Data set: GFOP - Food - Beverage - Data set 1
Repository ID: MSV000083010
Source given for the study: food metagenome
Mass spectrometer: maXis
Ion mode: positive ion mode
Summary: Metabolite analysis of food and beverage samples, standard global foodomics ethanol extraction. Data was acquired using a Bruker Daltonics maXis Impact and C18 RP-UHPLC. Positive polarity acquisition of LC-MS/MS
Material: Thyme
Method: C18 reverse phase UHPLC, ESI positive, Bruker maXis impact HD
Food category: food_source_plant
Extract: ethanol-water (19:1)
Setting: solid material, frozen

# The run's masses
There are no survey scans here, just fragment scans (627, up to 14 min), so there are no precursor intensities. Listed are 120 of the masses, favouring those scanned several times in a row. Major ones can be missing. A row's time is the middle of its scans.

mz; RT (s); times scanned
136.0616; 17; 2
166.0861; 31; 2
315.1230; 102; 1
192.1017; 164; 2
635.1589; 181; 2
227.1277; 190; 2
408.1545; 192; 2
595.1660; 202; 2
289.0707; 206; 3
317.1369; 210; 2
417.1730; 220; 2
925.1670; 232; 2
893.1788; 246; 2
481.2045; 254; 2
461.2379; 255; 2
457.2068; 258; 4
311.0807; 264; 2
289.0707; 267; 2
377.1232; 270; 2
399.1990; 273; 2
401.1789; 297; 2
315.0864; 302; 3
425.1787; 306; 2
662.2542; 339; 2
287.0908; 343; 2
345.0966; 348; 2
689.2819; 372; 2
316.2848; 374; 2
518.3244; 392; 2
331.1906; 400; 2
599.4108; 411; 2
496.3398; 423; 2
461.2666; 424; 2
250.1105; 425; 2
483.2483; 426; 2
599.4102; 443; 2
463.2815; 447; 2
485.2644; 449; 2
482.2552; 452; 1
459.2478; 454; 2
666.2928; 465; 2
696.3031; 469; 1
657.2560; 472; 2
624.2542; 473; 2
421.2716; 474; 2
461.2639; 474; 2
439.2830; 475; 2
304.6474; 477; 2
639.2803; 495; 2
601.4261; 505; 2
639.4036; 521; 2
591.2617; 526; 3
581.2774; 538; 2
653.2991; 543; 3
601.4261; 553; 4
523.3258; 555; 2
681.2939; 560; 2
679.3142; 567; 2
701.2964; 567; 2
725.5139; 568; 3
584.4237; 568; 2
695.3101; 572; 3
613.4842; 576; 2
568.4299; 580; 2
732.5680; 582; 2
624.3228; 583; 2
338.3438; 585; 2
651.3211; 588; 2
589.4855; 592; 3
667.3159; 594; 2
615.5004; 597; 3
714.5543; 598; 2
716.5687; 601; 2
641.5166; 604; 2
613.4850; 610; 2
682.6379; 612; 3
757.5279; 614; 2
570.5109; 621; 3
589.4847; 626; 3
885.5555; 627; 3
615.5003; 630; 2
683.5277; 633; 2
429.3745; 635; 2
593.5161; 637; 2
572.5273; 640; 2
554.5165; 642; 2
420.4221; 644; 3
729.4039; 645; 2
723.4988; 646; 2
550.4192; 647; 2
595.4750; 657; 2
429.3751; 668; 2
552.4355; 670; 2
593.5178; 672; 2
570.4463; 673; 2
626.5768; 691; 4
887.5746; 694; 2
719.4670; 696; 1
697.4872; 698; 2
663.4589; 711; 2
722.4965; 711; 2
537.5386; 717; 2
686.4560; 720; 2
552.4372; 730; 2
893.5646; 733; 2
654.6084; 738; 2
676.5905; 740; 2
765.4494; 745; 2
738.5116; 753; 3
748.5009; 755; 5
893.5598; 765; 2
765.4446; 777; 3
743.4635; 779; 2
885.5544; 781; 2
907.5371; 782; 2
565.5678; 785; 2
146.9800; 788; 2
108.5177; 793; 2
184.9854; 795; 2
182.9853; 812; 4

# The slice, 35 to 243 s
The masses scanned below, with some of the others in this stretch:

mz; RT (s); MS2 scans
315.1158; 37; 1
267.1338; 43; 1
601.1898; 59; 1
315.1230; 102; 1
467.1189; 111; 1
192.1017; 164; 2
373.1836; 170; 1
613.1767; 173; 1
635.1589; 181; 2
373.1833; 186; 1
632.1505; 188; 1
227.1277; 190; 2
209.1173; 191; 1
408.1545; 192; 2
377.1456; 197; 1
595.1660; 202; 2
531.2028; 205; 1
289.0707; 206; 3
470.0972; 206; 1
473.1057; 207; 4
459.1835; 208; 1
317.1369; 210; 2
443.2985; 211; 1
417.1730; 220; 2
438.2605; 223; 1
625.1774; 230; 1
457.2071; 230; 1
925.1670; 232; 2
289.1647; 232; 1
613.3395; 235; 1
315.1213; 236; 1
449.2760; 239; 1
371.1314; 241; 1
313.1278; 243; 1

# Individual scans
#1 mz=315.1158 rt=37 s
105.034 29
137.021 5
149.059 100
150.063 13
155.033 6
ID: Tentative formulas, best first: C11H20N2NaO7+ 0.18.

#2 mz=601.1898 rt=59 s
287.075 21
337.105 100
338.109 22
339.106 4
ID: Ion formula probably C28H34NaO13+.
Annotated peaks:
  287.075 C10H16NaO8+
  337.105 C18H18NaO5+
  339.106 C14H20NaO8+

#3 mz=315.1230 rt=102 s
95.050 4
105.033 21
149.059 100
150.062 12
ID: The ion is C18H19O5+. A better scan would help confirm this.

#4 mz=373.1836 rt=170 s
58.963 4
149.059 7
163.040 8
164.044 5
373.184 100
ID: Ion formula probably C16H30NaO8+. A better scan would help confirm this.
Chance of each structure for C16H30O8 [M+Na]+:
  p-Menthane-1,7,8-triol 8-glucoside, CC(C)(OC1OC(CO)C(O)C(O)C1O)C1CCC(O)(CO)CC1 (10%)
  CC(=CCOC1OC(CO)C(O)C(O)C1O)CCC(O)C(C)(C)O (3%)
  C=CC(C)(CCC(O)C(C)(C)O)OC1OC(CO)C(O)C(O)C1O (3%)
  not listed (84%)
Annotated peaks:
  163.040 C9H7O3+
  373.184 C16H30NaO8+ precursor

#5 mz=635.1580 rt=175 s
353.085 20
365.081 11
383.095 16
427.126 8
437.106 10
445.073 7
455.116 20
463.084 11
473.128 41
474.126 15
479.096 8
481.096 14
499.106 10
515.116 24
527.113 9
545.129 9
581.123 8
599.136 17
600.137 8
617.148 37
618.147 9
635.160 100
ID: C27H32NaO16+; most likely C27H32O16 as [M+Na]+. No structure assigned.
Chance of each structure for C27H32O16 [M+Na]+:
  O=C1CC(O)(c2ccc(O)cc2)Oc2c1c(O)c(C1OC(CO)C(O)C(O)C1O)c(O)c2C1OC(CO)C(O)C(O)C1O (8%)
  O=C(CC(=O)c1c(O)c(C2OC(CO)C(O)C(O)C2O)c(O)c(C2OC(CO)C(O)C(O)C2O)c1O)c1ccc(O)cc1 (6%)
  not listed (86%)
Annotated peaks:
  353.085 C14H18NaO9+
  383.095 C15H20NaO10+
  445.073 C19H18NaO11+
  455.116 C18H24NaO12+
  463.084 C19H20NaO12+
  479.096 C25H19O10+
  499.106 C19H24NaO14+
  515.116 C23H24NaO12+
  617.148 C27H30NaO15+
  635.160 C27H32NaO16+ precursor

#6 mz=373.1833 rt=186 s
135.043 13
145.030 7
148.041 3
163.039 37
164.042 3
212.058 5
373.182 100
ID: The ion is C16H30NaO8+. This ion alone may not settle the call.
Annotated peaks:
  163.039 C9H7O3+
  373.182 C16H30NaO8+ precursor

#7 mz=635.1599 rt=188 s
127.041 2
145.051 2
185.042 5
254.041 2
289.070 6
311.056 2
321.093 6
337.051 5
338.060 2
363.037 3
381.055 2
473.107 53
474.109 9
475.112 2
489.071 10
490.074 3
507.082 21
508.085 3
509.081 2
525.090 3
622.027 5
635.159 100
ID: Ion formula probably C27H32NaO16+.
Annotated peaks:
  185.042 C6H10NaO5+
  289.070 C15H13O6+
  321.093 C14H18NaO7+
  473.107 C21H22NaO11+
  525.090 C22H21O15+
  635.159 C27H32NaO16+ precursor

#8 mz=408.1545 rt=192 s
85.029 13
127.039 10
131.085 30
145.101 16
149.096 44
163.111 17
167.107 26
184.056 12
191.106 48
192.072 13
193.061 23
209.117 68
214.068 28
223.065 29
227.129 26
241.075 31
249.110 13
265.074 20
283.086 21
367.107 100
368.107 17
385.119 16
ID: Fragments with one fitting formula: 149.096 C10H13O+, 145.101 C11H13+, 131.085 C10H11+, 127.039 C6H7O3+, 85.029 C4H5O2+.

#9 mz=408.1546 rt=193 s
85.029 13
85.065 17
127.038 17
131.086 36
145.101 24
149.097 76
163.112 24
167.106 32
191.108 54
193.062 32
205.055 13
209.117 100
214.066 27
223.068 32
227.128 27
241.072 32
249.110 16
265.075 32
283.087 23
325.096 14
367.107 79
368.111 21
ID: Fragments with one fitting formula: 163.112 C11H15O+, 145.101 C11H13+, 131.086 C10H11+, 85.065 C5H9O+, 85.029 C4H5O2+.

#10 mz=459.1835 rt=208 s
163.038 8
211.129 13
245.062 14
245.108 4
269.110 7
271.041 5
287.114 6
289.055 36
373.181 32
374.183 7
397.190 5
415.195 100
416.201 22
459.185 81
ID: C19H32NaO11+; most likely C19H32O11 as [M+Na]+. No structure assigned. A better scan would help confirm this.
Annotated peaks:
  163.038 C9H7O3+
  287.114 C13H19O7+
  415.195 C18H32NaO9+
  459.185 C19H32NaO11+ precursor

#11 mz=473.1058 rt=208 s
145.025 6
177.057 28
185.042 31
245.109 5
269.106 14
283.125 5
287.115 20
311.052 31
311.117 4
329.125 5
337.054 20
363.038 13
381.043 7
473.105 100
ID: Ion formula probably C21H22NaO11+. A better scan would help confirm this.

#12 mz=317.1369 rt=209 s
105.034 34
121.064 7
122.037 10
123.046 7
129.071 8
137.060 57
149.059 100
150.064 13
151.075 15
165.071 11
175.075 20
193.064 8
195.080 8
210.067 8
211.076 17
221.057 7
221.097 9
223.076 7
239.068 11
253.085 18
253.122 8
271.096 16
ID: C18H21O5+; most likely C18H20O5 as [M+H]+. No structure assigned.
Annotated peaks:
  105.034 C7H5O+
  129.071 C10H9+
  137.060 C8H9O2+
  149.059 C9H9O2+
  151.075 C9H11O2+
  175.075 C11H11O2+
  195.080 C14H11O+
  211.076 C14H11O2+
  221.097 C16H13O+
  223.076 C15H11O2+
  253.085 C16H13O3+
  253.122 C17H17O2+
  271.096 C16H15O4+

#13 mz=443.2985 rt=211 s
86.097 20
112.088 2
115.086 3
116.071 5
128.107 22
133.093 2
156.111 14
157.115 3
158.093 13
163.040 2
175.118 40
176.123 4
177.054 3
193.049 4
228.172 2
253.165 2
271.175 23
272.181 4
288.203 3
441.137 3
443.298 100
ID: C20H39N6O5+; most likely C20H38N6O5 as [M+H]+. No structure assigned. Class: Polypeptides.
Chance of each structure for C20H38N6O5 [M+H]+:
  Leupeptin acid, CC(=O)NC(CC(C)C)C(=O)NC(CC(C)C)C(=O)NC(CCCN=C(N)N)C(=O)O (19%)
  CCC(C)C(NC(C)=O)C(=O)NC(CC(C)C)C(=O)NC(CCCN=C(N)N)C(=O)O (in silico) (7%)
  not listed (74%)
Annotated peaks:
  86.097 C5H12N+
  112.088 C5H10N3+
  115.086 C5H11N2O+
  116.071 C5H10NO2+
  128.107 C7H14NO+
  158.093 C6H12N3O2+
  175.118 C6H15N4O2+
  193.049 C10H9O4+
  228.172 C11H22N3O2+
  253.165 C12H21N4O2+
  288.203 C12H26N5O3+
  443.298 C20H39N6O5+ precursor

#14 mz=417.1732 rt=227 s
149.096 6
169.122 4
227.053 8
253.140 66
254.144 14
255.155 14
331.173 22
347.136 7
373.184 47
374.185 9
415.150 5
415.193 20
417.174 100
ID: [M+Na]+ of C17H30O10; a weak lead is CCCC(C)OC1OC(COC(=O)CC(C)(O)CC(=O)O)C(O)C(O)C1O or something close to it. A better scan would help confirm this.
Annotated peaks:
  149.096 C10H13O+
  169.122 C10H17O2+
  227.053 C8H12NaO6+
  253.140 C12H22NaO4+
  331.173 C14H28NaO7+
  373.184 C16H30NaO8+
  417.174 C17H30NaO10+ precursor

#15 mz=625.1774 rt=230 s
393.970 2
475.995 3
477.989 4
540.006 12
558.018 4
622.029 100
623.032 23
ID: The ion is C28H33O16+. Some main peaks are unassigned, so the spectrum may be mixed.

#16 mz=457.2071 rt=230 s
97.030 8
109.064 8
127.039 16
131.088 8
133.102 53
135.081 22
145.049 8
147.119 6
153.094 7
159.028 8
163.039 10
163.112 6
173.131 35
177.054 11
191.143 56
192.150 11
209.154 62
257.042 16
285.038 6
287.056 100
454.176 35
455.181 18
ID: Ion formula probably C22H33O10+.
Annotated peaks:
  109.064 C7H9O+
  127.039 C6H7O3+
  133.102 C10H13+
  135.081 C9H11O+
  163.039 C9H7O3+
  163.112 C11H15O+
  177.054 C10H9O3+
  191.143 C13H19O+
  209.154 C13H21O2+

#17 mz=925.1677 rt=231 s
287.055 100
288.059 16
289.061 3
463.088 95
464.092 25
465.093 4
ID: The ion is C42H37O24+. Class: Flavonoids.
Annotated peaks:
  287.055 C15H11O6+
  463.088 C21H19O12+

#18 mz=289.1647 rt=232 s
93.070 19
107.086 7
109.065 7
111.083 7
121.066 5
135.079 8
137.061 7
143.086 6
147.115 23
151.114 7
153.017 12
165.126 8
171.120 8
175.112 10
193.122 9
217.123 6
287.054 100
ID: Ion formula probably C14H25O6+. A better scan would help confirm this. Some main peaks are unassigned, so the spectrum may be mixed.

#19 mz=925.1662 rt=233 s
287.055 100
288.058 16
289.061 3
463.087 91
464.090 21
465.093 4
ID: The ion is C42H37O24+. Class: Flavonoids.
Annotated peaks:
  287.055 C15H11O6+
  463.087 C21H19O12+

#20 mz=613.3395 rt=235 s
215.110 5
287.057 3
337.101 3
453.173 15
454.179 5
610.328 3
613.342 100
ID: Ion formula probably C26H54NaO14+. This ion alone may not settle the call.

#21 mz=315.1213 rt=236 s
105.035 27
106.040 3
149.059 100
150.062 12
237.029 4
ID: Tentatively Diethylene glycol dibenzoate, O=C(OCCOCCOC(=O)c1ccccc1)c1ccccc1 (C18H18O5, [M+H]+). A better scan would help confirm this.
Chance of each structure for C18H18O5 [M+H]+:
  Diethylene glycol dibenzoate, O=C(OCCOCCOC(=O)c1ccccc1)c1ccccc1 (69%)
  not listed (31%)
Annotated peaks:
  149.059 C9H9O2+

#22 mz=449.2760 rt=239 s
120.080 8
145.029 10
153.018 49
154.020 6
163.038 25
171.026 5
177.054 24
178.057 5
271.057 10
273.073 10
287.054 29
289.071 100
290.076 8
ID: The ion is C23H37N4O5+. A better scan would help confirm this. Some main peaks are unassigned, so the spectrum may be mixed.

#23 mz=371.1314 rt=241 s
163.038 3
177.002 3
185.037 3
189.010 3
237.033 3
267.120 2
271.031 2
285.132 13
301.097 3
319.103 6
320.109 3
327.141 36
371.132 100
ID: C15H24NaO9+; most likely C15H24O9 as [M+Na]+. No structure assigned.
Chance of each structure for C15H24O9 [M+Na]+:
  CCC=CCCOC1OC(COC(=O)CC(=O)O)C(O)C(O)C1O (43%)
  not listed (57%)
Annotated peaks:
  163.038 C9H7O3+
  177.002 C5H5O7+
  267.120 C12H20NaO5+
  285.132 C12H22NaO6+
  319.103 C13H19O9+
  327.141 C14H24NaO7+
  371.132 C15H24NaO9+ precursor

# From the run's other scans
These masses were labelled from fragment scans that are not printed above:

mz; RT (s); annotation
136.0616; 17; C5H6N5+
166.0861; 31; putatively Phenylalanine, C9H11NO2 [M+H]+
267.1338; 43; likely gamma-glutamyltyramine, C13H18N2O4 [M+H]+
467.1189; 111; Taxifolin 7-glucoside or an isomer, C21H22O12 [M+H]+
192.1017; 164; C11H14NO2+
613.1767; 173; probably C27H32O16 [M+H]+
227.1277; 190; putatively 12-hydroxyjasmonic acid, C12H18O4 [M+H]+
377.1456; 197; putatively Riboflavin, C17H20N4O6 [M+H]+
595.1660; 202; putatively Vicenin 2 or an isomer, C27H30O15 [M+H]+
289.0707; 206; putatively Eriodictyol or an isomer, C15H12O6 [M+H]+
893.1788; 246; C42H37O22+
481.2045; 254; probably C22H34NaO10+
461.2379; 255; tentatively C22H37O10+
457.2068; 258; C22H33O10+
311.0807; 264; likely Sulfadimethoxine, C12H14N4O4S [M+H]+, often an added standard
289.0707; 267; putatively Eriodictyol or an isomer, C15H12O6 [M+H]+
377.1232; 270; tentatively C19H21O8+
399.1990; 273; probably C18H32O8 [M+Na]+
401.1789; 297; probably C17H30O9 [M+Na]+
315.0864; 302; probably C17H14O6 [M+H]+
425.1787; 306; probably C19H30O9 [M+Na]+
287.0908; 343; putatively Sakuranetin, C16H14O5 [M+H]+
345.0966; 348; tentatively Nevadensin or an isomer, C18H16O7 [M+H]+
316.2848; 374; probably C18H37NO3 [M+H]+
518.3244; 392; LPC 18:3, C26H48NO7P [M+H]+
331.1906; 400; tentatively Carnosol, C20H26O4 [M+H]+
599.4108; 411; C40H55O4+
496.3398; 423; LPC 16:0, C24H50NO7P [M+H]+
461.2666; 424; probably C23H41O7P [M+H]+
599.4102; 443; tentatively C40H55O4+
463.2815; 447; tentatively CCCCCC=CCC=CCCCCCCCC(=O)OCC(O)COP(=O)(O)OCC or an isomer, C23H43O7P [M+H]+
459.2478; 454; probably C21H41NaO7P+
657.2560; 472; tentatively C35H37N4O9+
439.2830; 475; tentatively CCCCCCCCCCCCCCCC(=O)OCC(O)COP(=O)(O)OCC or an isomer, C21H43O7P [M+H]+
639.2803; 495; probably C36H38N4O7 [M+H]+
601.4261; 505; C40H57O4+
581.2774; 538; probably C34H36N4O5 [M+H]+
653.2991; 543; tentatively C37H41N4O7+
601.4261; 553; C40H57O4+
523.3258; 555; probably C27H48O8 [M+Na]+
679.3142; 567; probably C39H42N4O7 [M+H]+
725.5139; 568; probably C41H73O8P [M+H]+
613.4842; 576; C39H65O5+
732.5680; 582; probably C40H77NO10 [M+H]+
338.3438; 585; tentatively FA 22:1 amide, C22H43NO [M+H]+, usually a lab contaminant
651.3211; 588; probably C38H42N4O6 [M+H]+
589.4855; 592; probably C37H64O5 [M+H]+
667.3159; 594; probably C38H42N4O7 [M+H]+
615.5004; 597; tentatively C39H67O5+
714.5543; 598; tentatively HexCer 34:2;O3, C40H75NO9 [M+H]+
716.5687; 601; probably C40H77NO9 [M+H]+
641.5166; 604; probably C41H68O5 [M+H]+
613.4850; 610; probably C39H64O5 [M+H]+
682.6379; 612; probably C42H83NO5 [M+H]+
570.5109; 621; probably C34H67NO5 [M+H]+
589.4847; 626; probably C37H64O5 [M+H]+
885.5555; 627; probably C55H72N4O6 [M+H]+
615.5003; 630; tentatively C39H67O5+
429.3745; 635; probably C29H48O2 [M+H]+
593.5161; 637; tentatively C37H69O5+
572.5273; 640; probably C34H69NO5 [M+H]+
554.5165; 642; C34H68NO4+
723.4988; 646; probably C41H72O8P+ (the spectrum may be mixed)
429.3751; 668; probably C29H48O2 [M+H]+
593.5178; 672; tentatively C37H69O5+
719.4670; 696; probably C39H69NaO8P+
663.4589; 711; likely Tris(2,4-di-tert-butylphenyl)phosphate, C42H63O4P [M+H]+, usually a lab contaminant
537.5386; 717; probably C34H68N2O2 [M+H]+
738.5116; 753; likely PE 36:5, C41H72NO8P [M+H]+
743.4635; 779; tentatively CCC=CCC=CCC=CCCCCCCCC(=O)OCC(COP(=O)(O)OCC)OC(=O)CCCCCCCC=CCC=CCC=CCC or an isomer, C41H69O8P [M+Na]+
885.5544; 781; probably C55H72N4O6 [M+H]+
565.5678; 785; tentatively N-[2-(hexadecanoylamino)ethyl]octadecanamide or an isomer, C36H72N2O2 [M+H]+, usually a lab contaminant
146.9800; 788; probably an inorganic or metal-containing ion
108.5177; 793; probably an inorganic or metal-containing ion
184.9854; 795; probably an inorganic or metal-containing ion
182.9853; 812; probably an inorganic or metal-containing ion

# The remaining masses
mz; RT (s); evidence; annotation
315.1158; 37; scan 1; unassigned
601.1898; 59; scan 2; tentatively C28H34NaO13+
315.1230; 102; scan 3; probably C18H19O5+
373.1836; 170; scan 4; tentatively C16H30NaO8+
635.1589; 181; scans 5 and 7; probably C27H32O16 [M+Na]+
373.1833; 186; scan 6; probably C16H30NaO8+
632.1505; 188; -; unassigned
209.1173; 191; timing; probably [M+H-H2O]+ of the molecule that gives 227.1277 (putatively 12-hydroxyjasmonic acid)
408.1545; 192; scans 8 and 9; unassigned
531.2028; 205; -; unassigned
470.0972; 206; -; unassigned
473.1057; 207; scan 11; tentatively C21H22NaO11+
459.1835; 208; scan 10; probably C19H32O11 [M+Na]+
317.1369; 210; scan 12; probably C18H20O5 [M+H]+
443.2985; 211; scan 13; probably C20H38N6O5 [M+H]+
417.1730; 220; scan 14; tentatively CCCC(C)OC1OC(COC(=O)CC(C)(O)CC(=O)O)C(O)C(O)C1O or an isomer, C17H30O10 [M+Na]+
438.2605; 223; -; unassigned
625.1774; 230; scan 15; probably C28H33O16+ (the spectrum may be mixed)
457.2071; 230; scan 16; tentatively C22H33O10+
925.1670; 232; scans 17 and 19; C42H37O24+
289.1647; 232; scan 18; tentatively C14H25O6+ (the spectrum may be mixed)
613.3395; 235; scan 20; tentatively C26H54NaO14+
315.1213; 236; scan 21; tentatively Diethylene glycol dibenzoate, C18H18O5 [M+H]+, usually a lab contaminant
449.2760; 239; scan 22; probably C23H37N4O5+ (the spectrum may be mixed)
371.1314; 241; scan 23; probably C15H24O9 [M+Na]+
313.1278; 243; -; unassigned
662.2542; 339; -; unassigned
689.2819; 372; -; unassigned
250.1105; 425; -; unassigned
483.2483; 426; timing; probably [M+Na]+ of the molecule that gives 461.2666 (C23H41O7P)
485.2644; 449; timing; probably [M+Na]+ of the molecule that gives 463.2815 (tentatively CCCCCC=CCC=CCCCCCCCC(=O)OCC(O)COP(=O)(O)OCC or an isomer)
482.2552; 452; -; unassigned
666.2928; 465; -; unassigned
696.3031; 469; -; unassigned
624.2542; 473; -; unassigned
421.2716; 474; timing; probably [M+H-H2O]+ of the molecule that gives 439.2830 (tentatively CCCCCCCCCCCCCCCC(=O)OCC(O)COP(=O)(O)OCC or an isomer)
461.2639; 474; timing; probably [M+Na]+ of the molecule that gives 439.2830 (tentatively CCCCCCCCCCCCCCCC(=O)OCC(O)COP(=O)(O)OCC or an isomer)
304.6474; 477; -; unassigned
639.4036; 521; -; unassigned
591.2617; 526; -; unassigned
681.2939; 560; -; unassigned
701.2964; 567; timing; probably [M+Na]+ of the molecule that gives 679.3142 (C39H42N4O7)
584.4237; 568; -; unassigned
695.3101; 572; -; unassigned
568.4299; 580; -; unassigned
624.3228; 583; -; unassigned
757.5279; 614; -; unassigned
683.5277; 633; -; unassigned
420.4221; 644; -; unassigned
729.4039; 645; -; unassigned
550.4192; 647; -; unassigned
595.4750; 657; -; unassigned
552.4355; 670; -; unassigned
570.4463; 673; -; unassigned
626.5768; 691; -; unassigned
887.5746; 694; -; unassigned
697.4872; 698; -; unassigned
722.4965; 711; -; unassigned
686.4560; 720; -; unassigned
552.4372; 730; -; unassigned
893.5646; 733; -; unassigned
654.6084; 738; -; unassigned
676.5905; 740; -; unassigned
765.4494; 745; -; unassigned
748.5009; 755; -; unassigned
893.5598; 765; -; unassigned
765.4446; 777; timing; probably [M+2Na-H]+ of the molecule that gives 743.4635 (C41H69O8P)
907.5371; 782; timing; probably [M+Na]+ of the molecule that gives 885.5544 (C55H72N4O6)

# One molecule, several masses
- At 190 s, 2 masses probably come from one molecule, putatively 12-hydroxyjasmonic acid (C12H18O4): 227.1277 [M+H]+ and 209.1173 [M+H-H2O]+.
- At 424 s, 2 masses probably come from one molecule, C23H41O7P: 461.2666 [M+H]+ and 483.2483 [M+Na]+.
- At 447 s, 2 masses probably come from one molecule, tentatively CCCCCC=CCC=CCCCCCCCC(=O)OCC(O)COP(=O)(O)OCC or an isomer (C23H43O7P): 463.2815 [M+H]+ and 485.2644 [M+Na]+.
- At 475 s, 3 masses probably come from one molecule, tentatively CCCCCCCCCCCCCCCC(=O)OCC(O)COP(=O)(O)OCC or an isomer (C21H43O7P): 439.2830 [M+H]+, 461.2639 [M+Na]+ and 421.2716 [M+H-H2O]+.
- At 567 s, 2 masses probably come from one molecule, C39H42N4O7: 679.3142 [M+H]+ and 701.2964 [M+Na]+.
- At 779 s, 2 masses probably come from one molecule, tentatively CCC=CCC=CCC=CCCCCCCCC(=O)OCC(COP(=O)(O)OCC)OC(=O)CCCCCCCC=CCC=CCC=CCC or an isomer (C41H69O8P): 743.4635 [M+Na]+ and 765.4446 [M+2Na-H]+.
- At 781 s, 2 masses probably come from one molecule, C55H72N4O6: 885.5544 [M+H]+ and 907.5371 [M+Na]+.